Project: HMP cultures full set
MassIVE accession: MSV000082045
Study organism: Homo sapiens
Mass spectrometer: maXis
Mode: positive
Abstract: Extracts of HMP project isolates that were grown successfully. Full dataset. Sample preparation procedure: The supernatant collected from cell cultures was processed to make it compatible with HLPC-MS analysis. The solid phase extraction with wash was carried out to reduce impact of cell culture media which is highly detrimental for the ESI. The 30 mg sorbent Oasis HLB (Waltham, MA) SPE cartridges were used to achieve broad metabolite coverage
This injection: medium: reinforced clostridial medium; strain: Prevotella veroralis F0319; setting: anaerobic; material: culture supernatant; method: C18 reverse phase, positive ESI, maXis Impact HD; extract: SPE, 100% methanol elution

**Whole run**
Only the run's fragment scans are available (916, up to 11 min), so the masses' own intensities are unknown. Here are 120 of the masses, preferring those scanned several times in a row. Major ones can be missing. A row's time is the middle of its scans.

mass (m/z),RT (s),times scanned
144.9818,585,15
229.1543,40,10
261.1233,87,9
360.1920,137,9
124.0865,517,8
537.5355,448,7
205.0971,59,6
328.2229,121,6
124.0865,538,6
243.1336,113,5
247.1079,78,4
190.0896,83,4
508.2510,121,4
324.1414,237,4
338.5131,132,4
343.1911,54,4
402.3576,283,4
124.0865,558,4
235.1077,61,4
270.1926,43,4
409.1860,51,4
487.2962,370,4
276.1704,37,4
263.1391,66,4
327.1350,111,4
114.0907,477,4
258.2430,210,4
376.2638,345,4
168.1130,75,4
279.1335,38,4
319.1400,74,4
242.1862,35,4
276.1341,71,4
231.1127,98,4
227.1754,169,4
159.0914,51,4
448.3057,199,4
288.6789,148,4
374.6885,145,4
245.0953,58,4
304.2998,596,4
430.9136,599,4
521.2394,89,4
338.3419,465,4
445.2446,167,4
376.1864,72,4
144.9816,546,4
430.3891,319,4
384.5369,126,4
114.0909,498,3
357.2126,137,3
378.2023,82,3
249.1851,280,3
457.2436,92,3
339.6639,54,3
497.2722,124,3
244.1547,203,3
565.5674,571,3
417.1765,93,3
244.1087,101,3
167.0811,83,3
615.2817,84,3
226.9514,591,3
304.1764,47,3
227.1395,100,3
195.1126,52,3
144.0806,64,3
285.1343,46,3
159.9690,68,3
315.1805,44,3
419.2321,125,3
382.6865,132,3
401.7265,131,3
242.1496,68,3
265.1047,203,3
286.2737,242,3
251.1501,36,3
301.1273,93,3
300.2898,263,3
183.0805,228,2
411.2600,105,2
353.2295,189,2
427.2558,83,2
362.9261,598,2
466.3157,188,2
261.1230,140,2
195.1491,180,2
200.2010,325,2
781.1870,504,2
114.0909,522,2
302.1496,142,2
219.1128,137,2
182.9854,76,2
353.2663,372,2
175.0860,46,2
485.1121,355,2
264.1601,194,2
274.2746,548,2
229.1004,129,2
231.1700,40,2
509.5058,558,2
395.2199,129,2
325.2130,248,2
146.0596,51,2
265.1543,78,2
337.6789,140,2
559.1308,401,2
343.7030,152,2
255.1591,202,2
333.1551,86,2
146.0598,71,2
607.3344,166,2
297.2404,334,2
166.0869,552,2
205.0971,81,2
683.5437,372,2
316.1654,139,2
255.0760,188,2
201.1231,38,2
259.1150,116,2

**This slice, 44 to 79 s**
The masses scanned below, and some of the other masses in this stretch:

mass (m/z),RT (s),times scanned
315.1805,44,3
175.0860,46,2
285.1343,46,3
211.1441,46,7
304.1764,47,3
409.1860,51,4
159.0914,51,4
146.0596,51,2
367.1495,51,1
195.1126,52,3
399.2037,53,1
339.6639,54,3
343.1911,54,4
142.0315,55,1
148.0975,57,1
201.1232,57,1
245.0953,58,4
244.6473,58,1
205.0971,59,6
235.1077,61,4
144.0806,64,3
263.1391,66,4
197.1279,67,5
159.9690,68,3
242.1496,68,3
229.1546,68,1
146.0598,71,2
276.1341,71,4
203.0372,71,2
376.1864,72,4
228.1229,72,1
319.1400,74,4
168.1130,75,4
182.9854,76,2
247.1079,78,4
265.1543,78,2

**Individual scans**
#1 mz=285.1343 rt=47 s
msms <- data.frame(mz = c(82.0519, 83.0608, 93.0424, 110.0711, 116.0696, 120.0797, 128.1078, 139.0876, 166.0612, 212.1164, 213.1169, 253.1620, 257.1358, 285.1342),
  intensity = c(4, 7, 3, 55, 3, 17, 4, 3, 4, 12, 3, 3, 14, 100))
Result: Tentatively CYCLO(-HIS-PHE), O=C1NC(Cc2cnc[nH]2)C(=O)NC1Cc1ccccc1 or a related isomer (C15H16N4O2, [M+H]+). Confidence 0.67. Likely class: Carboxylic acids and derivatives.
Peaks:
  m/z 83.0608 C4H7N2+
  m/z 110.0711 C5H8N3+
  m/z 116.0696 C5H10NO2+
  m/z 120.0797 C8H10N+
  m/z 166.0612 C7H8N3O2+
  m/z 212.1164 C13H14N3+ loss of C2H3NO2
  m/z 285.1342 C15H17N4O2+ precursor

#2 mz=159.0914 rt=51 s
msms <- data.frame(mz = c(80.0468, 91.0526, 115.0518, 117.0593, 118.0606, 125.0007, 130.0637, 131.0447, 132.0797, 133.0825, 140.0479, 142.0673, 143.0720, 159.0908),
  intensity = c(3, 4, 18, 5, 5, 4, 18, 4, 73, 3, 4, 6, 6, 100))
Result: Ion formula C10H11N2+; adduct and structure open. A better scan would help confirm this. Confidence 0.98.
Chance of each structure:
  1,2,3,4-tetrahydropyrrolo[2,3-b]indole, c1ccc2c3c([nH]c2c1)NCC3 as [M+H]+: 0.17
  2-amino-1-(1H-indol-3-yl)ethanol, NCC(O)c1c[nH]c2ccccc12 as [M+H-H2O]+: 0.03
  something else: 0.80
Peaks:
  m/z 130.0637 C9H8N+ loss of CH3N
  m/z 132.0797 C9H10N+ loss of HCN
  m/z 159.0908 C10H11N2+ precursor

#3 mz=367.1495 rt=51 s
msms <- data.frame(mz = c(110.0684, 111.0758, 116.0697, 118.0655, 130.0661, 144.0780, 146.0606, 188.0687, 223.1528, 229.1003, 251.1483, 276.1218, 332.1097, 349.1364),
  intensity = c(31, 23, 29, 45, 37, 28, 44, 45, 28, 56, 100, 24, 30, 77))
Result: Ion formula C17H23N2O7+; adduct and structure open. Confidence 0.99.
Peaks:
  m/z 116.0697 C5H10NO2+
  m/z 118.0655 C8H8N+
  m/z 146.0606 C9H8NO+
  m/z 188.0687 C11H10NO2+
  m/z 276.1218 C15H18NO4+ loss of C2H5NO3
  m/z 332.1097 C17H18NO6+ loss of H2O + NH3
  m/z 349.1364 C17H21N2O6+ loss of H2O

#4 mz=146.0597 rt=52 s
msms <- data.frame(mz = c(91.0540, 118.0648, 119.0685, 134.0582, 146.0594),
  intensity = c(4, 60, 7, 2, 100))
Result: Ion formula C9H8NO+; adduct and structure open. A better scan would help confirm this. Confidence 0.97.
Peaks:
  m/z 91.0540 C7H7+ loss of C2HNO
  m/z 118.0648 C8H8N+ loss of CO
  m/z 146.0594 C9H8NO+ precursor

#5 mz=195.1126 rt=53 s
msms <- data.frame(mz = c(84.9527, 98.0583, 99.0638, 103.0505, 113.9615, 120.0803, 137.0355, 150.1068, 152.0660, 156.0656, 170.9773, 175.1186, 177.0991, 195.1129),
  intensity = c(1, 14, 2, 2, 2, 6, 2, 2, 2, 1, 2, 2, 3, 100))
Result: Tentative composition C10H15N2O2+.

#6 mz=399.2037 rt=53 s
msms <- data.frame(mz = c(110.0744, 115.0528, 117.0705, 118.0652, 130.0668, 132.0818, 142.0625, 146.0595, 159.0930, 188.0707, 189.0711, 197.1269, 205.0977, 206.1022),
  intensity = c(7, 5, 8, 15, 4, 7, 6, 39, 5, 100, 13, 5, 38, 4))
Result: Small ions: 118.0652 C8H8N+, 117.0705 C9H9+. No formula scored well. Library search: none.

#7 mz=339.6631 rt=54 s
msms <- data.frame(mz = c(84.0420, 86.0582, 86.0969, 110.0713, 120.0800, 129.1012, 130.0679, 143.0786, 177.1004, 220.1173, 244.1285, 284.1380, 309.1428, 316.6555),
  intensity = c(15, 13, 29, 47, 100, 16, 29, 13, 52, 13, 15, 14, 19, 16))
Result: Small ions: 120.0800 C8H10N+, 86.0969 C5H12N+. No formula scored well. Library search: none.

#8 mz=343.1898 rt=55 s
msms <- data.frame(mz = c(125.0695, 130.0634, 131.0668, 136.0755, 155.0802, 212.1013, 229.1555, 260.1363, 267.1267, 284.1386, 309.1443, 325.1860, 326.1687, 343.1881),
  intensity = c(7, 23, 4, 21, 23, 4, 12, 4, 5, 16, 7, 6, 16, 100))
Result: Ion C17H23N6O2+, likely [M+H]+ of C17H22N6O2; structure open. A better scan would help confirm this. Confidence 0.72.
Chance of each structure for C17H22N6O2 [M+H]+:
  NC(N)=NCCCC1NC(=O)C(Cc2c[nH]c3ccccc23)NC1=O: 0.44
  something else: 0.56
Peaks:
  m/z 136.0755 C8H10NO+
  m/z 155.0802 C7H11N2O2+
  m/z 212.1013 C7H12N6O2+•
  m/z 229.1555 C14H19N3+•
  m/z 260.1363 C12H16N6O+•
  m/z 284.1386 C16H18N3O2+ loss of CH5N3
  m/z 309.1443 C16H17N6O+
  m/z 343.1881 C17H23N6O2+ precursor

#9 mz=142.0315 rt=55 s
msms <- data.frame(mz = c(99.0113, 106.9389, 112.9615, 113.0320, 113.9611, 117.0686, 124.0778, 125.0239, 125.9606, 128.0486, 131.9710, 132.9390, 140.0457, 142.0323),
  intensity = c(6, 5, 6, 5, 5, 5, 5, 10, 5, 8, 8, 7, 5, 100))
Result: Tentative composition C6H8NOS+. A better scan would help confirm this.

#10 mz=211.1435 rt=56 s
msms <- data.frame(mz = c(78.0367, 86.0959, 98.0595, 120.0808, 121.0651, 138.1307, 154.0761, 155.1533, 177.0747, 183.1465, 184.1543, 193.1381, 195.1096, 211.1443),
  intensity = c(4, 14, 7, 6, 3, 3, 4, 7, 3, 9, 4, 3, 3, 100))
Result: Tentatively Cyclo(proline-leucine), CC(C)CC1NC(=O)C2CCCN2C1=O or a related isomer (C11H18N2O2, [M+H]+).

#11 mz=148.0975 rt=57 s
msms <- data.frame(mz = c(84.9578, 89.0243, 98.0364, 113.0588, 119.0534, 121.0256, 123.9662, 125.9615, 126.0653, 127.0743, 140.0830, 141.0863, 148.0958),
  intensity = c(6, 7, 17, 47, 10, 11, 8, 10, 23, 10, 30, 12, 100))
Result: Tentative composition C6H14NO3+. A better scan would help confirm this.

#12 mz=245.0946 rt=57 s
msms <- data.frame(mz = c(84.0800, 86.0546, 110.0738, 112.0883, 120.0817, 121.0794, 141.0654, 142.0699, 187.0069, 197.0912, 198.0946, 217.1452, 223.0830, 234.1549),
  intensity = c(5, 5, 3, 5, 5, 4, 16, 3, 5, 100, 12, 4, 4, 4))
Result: Tentatively CSCCC1NC(=O)C2CC(O)CN2C1=O or a related isomer (C10H16N2O3S, [M+H]+). Confidence 0.57. Likely class: Carboxylic acids and derivatives.
Peaks:
  m/z 84.0800 C5H10N+
  m/z 120.0817 C8H10N+
  m/z 141.0654 C6H9N2O2+
  m/z 197.0912 C9H13N2O3+ loss of CH4S

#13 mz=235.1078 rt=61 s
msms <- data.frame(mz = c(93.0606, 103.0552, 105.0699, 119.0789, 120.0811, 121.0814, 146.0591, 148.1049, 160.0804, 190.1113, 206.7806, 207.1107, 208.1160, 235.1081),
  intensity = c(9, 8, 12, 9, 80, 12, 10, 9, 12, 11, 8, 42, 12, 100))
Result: Ion C12H15N2O3+, likely [M+H]+ of C12H14N2O3; structure open. Confidence 0.83. Likely class: Carboxylic acids and derivatives.
Peaks:
  m/z 105.0699 C8H9+
  m/z 120.0811 C8H10N+
  m/z 146.0591 C9H8NO+ loss of C3H7NO2
  m/z 207.1107 C11H15N2O2+ loss of CO
  m/z 235.1081 C12H15N2O3+ precursor

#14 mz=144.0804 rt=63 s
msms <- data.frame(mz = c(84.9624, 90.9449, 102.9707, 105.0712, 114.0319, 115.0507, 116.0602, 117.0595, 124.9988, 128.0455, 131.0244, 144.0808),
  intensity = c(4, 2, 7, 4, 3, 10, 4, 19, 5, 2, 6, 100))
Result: Ion formula C10H10N+; adduct and structure open.

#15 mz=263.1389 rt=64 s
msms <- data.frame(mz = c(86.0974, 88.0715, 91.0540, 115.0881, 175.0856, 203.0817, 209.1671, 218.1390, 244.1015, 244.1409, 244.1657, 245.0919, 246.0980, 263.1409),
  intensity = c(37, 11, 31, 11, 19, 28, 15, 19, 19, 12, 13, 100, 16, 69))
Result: Small ions: 91.0540 C7H7+, 86.0974 C5H12N+. No formula scored well. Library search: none.

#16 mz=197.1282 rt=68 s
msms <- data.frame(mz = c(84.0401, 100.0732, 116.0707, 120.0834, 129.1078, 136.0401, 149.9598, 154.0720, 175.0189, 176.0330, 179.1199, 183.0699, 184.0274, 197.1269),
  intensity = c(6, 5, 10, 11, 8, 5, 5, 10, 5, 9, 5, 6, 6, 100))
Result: Tentative composition C10H17N2O2+.

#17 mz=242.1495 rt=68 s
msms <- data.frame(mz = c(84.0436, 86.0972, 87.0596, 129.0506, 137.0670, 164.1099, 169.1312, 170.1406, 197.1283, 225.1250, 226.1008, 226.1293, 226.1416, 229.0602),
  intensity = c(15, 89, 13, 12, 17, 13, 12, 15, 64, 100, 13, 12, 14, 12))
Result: Ion C11H20N3O3+, likely [M+H]+ of C11H19N3O3; structure open.

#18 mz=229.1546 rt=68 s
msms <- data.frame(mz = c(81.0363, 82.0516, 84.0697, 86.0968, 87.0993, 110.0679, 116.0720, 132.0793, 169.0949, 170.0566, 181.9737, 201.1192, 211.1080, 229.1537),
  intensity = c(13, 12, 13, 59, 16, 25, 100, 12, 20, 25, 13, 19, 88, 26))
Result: Tentative composition C11H21N2O3+. Some main peaks are unassigned, so the spectrum may be mixed.

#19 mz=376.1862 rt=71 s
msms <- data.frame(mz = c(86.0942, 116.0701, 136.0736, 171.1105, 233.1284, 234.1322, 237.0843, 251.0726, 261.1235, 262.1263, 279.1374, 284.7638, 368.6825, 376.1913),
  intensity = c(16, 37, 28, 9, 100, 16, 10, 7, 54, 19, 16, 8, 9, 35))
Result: Tentatively Pro-Tyr-Pro, O=C(NC(Cc1ccc(O)cc1)C(=O)N1CCCC1C(=O)O)C1CCCN1 or a related isomer (C19H25N3O5, [M+H]+). Confidence 0.68.
Peaks:
  m/z 116.0701 C5H10NO2+
  m/z 233.1284 C13H17N2O2+
  m/z 261.1235 C14H17N2O3+
  m/z 279.1374 C17H17N3O+•

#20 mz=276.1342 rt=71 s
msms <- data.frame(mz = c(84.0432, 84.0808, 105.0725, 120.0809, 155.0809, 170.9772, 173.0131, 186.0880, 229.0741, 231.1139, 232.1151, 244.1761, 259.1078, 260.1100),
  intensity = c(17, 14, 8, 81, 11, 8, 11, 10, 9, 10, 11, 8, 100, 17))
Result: Ion C14H18N3O3+, likely [M+H]+ of C14H17N3O3; structure open. Confidence 0.85.
Peaks:
  m/z 84.0432 C4H6NO+
  m/z 84.0808 C5H10N+
  m/z 120.0809 C8H10N+
  m/z 155.0809 C7H11N2O2+
  m/z 186.0880 C7H12N3O3+ loss of C7H6
  m/z 231.1139 C13H15N2O2+ loss of CH3NO
  m/z 259.1078 C14H15N2O3+ loss of NH3

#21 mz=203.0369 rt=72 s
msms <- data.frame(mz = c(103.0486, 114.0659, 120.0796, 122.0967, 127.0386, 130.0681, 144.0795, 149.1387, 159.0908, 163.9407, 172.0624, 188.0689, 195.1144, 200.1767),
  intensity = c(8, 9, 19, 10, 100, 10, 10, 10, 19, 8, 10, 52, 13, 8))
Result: No formula scored well. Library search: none.

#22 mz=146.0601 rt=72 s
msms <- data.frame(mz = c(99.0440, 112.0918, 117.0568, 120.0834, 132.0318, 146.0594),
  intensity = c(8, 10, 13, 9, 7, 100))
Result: Ion formula C9H8NO+; adduct and structure open.

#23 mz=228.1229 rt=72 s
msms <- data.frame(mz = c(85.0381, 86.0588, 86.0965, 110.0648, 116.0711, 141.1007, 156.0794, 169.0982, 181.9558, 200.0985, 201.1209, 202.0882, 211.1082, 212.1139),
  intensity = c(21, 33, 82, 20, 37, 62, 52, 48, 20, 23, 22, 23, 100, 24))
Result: Tentative composition C11H18NO4+.

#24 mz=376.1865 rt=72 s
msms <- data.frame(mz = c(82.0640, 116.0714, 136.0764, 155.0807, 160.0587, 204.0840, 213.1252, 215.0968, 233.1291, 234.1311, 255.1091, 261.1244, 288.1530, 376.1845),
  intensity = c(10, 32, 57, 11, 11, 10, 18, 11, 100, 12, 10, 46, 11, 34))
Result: Tentative composition C19H26N3O5+. Confidence 0.60.
Chance of each structure for C19H25N3O5 [M+H]+:
  Tyr-Pro-Pro, NC(Cc1ccc(O)cc1)C(=O)N1CCCC1C(=O)N1CCCC1C(=O)O: 0.20
  Pro-Tyr-Pro, O=C(NC(Cc1ccc(O)cc1)C(=O)N1CCCC1C(=O)O)C1CCCN1: 0.18
  something else: 0.62
Peaks:
  m/z 82.0640 C5H8N+
  m/z 116.0714 C5H10NO2+
  m/z 136.0764 C8H10NO+
  m/z 155.0807 C7H11N2O2+
  m/z 233.1291 C13H17N2O2+
  m/z 255.1091 C12H17NO5+•
  m/z 261.1244 C14H17N2O3+
  m/z 288.1530 C12H22N3O5+ loss of C7H4
  m/z 376.1845 C19H26N3O5+ precursor

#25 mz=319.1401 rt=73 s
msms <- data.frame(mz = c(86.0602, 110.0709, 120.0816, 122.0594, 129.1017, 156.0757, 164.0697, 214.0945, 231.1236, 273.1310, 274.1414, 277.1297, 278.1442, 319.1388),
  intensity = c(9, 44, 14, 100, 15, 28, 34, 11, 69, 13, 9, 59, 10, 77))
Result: Ion C15H19N4O4+, likely [M+H]+ of C15H18N4O4; structure open. Confidence 0.87. Likely class: Carboxylic acids and derivatives.
Chance of each structure for C15H18N4O4 [M+H]+:
  CC(=O)c1cccn1CCC(=O)NC(Cc1cnc[nH]1)C(=O)O (in silico): 0.17
  something else: 0.83
Peaks:
  m/z 86.0602 C4H8NO+
  m/z 110.0709 C5H8N3+
  m/z 120.0816 C8H10N+
  m/z 122.0594 C7H8NO+
  m/z 129.1017 C6H13N2O+
  m/z 156.0757 C6H10N3O2+
  m/z 164.0697 C9H10NO2+
  m/z 214.0945 C9H14N2O4+•
  m/z 231.1236 C12H15N4O+ loss of C3H4O3
  m/z 277.1297 C13H17N4O3+ loss of C2H2O
  m/z 319.1388 C15H19N4O4+ precursor

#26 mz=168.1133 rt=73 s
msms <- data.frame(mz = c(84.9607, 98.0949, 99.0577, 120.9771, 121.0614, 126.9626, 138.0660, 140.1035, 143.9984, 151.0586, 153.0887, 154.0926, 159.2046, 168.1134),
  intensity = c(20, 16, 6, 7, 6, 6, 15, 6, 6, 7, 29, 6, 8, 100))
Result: Tentative composition C8H14N3O+.

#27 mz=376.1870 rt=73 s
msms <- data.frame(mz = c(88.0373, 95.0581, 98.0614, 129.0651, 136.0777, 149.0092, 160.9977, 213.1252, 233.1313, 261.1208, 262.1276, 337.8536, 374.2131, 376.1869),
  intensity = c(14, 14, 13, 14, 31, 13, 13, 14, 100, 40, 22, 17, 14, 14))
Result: Tentative composition C19H26N3O5+. Confidence 0.58.
Chance of each structure for C19H25N3O5 [M+H]+:
  Tyr-Pro-Pro, NC(Cc1ccc(O)cc1)C(=O)N1CCCC1C(=O)N1CCCC1C(=O)O: 0.14
  Pro-Tyr-Pro, O=C(NC(Cc1ccc(O)cc1)C(=O)N1CCCC1C(=O)O)C1CCCN1: 0.11
  something else: 0.75
Peaks:
  m/z 129.0651 C5H9N2O2+
  m/z 233.1313 C18H17+
  m/z 261.1208 C14H17N2O3+
  m/z 376.1869 C19H26N3O5+ precursor

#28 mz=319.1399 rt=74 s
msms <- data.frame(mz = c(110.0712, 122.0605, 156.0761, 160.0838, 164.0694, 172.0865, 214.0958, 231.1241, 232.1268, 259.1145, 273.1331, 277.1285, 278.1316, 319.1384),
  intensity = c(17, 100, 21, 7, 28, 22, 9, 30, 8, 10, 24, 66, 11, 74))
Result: Ion C15H19N4O4+, likely [M+H]+ of C15H18N4O4; structure open. Confidence 0.89. Likely class: Carboxylic acids and derivatives.
Chance of each structure for C15H18N4O4 [M+H]+:
  CC(=O)c1cccn1CCC(=O)NC(Cc1cnc[nH]1)C(=O)O (in silico): 0.17
  something else: 0.83
Peaks:
  m/z 110.0712 C5H8N3+
  m/z 122.0605 C7H8NO+
  m/z 156.0761 C6H10N3O2+
  m/z 164.0694 C9H10NO2+
  m/z 172.0865 C10H10N3+
  m/z 214.0958 C12H12N3O+
  m/z 231.1241 C12H15N4O+ loss of C3H4O3
  m/z 273.1331 C14H17N4O2+ loss of CH2O2
  m/z 277.1285 C13H17N4O3+ loss of C2H2O
  m/z 319.1384 C15H19N4O4+ precursor

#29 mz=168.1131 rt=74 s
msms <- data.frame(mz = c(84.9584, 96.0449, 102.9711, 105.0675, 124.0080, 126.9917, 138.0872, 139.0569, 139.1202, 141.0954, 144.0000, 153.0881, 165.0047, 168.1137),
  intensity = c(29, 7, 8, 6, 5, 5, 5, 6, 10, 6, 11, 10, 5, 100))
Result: Ion formula C8H14N3O+; adduct and structure open. A better scan would help confirm this.

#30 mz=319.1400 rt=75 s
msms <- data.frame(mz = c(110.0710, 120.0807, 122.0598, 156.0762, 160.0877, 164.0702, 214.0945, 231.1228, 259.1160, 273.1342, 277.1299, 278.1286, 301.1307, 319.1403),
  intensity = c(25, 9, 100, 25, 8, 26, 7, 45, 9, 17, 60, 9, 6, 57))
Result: Ion C15H19N4O4+, likely [M+H]+ of C15H18N4O4; structure open. Confidence 0.89. Likely class: Carboxylic acids and derivatives.
Chance of each structure for C15H18N4O4 [M+H]+:
  CC(=O)c1cccn1CCC(=O)NC(Cc1cnc[nH]1)C(=O)O (in silico): 0.17
  something else: 0.83
Peaks:
  m/z 110.0710 C5H8N3+
  m/z 120.0807 C8H10N+
  m/z 122.0598 C7H8NO+
  m/z 156.0762 C6H10N3O2+
  m/z 164.0702 C9H10NO2+
  m/z 231.1228 C12H15N4O+ loss of C3H4O3
  m/z 273.1342 C14H17N4O2+ loss of CH2O2
  m/z 277.1299 C13H17N4O3+ loss of C2H2O
  m/z 301.1307 C15H17N4O3+ loss of H2O
  m/z 319.1403 C15H19N4O4+ precursor

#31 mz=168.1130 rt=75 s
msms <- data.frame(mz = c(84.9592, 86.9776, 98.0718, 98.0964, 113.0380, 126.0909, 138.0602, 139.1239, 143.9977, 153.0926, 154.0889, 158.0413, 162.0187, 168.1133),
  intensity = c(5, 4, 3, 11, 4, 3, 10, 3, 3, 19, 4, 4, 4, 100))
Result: Ion formula C8H14N3O+; adduct and structure open. A better scan would help confirm this.

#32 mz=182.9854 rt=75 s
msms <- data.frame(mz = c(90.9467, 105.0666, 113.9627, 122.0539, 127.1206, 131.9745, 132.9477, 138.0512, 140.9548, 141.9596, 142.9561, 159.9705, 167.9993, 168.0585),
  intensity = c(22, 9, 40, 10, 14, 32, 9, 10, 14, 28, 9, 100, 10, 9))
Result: Likely inorganic or metal-containing ion. A better scan would help confirm this. Confidence 0.78.

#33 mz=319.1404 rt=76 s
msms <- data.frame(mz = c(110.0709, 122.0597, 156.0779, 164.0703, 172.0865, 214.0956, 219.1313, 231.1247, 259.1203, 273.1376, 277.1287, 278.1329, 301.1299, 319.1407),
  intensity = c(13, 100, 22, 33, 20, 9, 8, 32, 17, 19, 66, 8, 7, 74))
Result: Ion C15H19N4O4+, likely [M+H]+ of C15H18N4O4; structure open. Confidence 0.89. Likely class: Carboxylic acids and derivatives.
Chance of each structure for C15H18N4O4 [M+H]+:
  CC(=O)c1cccn1CCC(=O)NC(Cc1cnc[nH]1)C(=O)O (in silico): 0.17
  something else: 0.83
Peaks:
  m/z 110.0709 C5H8N3+
  m/z 122.0597 C7H8NO+
  m/z 164.0703 C9H10NO2+
  m/z 172.0865 C10H10N3+
  m/z 214.0956 C12H12N3O+
  m/z 277.1287 C13H17N4O3+ loss of C2H2O
  m/z 301.1299 C15H17N4O3+ loss of H2O
  m/z 319.1407 C15H19N4O4+ precursor

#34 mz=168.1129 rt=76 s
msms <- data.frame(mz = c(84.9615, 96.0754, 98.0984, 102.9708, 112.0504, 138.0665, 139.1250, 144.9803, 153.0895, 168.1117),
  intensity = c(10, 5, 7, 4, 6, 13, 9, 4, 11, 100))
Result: Ion C8H14N3O+, likely [M+H]+ of C8H13N3O; structure open.

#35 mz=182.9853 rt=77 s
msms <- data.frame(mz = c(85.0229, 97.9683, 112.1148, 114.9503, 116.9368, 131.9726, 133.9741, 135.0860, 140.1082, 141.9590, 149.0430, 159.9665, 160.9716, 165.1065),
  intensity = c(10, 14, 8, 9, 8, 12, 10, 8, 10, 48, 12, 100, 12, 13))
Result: Likely inorganic or metal-containing ion. A better scan would help confirm this. Confidence 0.70.

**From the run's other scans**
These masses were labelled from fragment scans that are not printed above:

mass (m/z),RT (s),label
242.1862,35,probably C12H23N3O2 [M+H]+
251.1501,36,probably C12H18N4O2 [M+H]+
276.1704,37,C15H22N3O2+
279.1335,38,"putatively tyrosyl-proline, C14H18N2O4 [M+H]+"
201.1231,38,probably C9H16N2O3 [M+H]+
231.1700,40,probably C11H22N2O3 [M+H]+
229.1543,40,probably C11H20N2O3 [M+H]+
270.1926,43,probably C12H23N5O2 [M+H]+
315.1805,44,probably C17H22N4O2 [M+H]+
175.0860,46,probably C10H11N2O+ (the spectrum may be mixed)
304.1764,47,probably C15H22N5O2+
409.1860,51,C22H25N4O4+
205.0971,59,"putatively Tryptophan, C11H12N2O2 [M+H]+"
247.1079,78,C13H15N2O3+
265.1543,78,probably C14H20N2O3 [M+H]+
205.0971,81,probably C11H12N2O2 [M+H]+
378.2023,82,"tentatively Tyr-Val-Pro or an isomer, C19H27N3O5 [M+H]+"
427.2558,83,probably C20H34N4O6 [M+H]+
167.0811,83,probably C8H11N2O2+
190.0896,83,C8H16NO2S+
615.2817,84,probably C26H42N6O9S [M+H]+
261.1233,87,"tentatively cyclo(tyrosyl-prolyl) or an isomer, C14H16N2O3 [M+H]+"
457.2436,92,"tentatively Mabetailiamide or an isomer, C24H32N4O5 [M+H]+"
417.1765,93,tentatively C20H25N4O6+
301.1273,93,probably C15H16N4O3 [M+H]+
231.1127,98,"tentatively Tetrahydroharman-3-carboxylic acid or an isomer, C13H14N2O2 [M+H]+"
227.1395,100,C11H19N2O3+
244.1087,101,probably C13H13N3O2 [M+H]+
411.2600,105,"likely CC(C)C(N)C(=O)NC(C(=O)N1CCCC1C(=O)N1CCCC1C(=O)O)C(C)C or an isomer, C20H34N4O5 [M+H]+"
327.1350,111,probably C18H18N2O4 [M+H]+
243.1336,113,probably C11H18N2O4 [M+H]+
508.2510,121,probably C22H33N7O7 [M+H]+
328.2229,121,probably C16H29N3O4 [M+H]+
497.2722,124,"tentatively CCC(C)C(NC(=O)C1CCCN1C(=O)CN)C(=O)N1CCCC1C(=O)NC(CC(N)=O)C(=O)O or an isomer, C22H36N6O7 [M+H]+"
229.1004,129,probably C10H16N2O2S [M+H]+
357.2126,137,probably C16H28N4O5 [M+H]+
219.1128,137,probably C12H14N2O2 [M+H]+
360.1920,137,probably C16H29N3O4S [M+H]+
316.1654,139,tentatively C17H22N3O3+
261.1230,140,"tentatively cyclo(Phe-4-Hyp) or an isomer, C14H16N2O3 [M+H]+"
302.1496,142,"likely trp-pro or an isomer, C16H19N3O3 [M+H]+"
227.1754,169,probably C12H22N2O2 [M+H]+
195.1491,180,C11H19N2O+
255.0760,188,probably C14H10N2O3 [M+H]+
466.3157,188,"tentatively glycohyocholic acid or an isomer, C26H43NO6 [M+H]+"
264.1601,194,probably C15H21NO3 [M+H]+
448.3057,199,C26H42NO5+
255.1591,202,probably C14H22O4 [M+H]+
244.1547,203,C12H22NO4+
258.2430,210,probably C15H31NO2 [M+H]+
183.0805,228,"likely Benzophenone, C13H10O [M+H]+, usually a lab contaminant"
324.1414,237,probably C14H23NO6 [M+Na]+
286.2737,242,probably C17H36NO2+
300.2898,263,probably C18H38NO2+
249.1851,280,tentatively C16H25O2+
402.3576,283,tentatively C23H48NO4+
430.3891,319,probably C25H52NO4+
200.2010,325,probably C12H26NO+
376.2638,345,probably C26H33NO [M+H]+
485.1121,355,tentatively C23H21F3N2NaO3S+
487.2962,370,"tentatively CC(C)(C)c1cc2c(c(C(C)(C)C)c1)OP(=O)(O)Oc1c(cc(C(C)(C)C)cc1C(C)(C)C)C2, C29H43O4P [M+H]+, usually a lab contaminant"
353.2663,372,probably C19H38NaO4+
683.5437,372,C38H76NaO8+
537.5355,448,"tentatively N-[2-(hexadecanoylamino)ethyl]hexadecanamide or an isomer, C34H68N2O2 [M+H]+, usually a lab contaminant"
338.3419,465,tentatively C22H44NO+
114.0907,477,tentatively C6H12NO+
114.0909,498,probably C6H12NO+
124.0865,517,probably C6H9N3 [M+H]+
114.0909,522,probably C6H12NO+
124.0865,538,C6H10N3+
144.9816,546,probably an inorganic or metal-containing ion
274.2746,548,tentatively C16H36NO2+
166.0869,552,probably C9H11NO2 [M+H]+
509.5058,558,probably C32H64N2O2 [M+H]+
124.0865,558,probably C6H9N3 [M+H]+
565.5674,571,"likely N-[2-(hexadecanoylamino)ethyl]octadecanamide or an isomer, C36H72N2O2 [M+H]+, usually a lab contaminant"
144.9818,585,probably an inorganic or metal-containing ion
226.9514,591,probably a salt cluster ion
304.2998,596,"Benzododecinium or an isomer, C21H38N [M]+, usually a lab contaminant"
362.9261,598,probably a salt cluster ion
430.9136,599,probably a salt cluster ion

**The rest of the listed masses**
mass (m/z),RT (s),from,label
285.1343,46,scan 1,"tentatively CYCLO(-HIS-PHE) or an isomer, C15H16N4O2 [M+H]+"
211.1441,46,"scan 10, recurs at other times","tentatively Cyclo(proline-leucine) or an isomer, C11H18N2O2 [M+H]+ (perhaps background, or a peak's tail)"
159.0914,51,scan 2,probably C10H11N2+
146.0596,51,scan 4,probably C9H8NO+
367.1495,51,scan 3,C17H23N2O7+
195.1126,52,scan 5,tentatively C10H15N2O2+
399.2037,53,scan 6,no label
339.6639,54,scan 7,no label
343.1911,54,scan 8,probably C17H22N6O2 [M+H]+
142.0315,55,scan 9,tentatively C6H8NOS+
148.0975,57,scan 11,tentatively C6H14NO3+
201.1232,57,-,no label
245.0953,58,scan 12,"tentatively CSCCC1NC(=O)C2CC(O)CN2C1=O or an isomer, C10H16N2O3S [M+H]+"
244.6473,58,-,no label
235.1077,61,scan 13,probably C12H14N2O3 [M+H]+
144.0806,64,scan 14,probably C10H10N+
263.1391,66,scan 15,no label
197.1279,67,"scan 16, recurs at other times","tentatively C10H17N2O2+ (perhaps background, or a peak's tail)"
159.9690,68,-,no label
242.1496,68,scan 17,probably C11H19N3O3 [M+H]+
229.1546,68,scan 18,tentatively C11H21N2O3+ (the spectrum may be mixed)
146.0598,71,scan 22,probably C9H8NO+
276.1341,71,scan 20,probably C14H17N3O3 [M+H]+
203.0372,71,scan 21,no label
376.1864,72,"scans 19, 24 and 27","tentatively Pro-Tyr-Pro or an isomer, C19H25N3O5 [M+H]+"
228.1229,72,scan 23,tentatively C11H18NO4+
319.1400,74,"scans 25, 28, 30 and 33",probably C15H18N4O4 [M+H]+
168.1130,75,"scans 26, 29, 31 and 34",probably C8H13N3O [M+H]+
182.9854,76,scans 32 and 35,probably an inorganic or metal-containing ion
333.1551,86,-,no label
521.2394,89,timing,probably [2M+H]+ of the molecule that gives 261.1233 (tentatively cyclo(tyrosyl-prolyl) or an isomer)
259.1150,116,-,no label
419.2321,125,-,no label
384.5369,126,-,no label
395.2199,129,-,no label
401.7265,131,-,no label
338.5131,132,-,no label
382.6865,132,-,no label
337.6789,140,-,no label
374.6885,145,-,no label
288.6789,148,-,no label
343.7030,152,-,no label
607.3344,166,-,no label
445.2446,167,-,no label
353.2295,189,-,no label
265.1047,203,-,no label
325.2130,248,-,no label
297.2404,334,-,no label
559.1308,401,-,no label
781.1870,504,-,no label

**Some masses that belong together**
- At 87 s, 2 masses probably come from one molecule, tentatively cyclo(tyrosyl-prolyl) or an isomer (C14H16N2O3): 261.1233 [M+H]+ and 521.2394 [2M+H]+.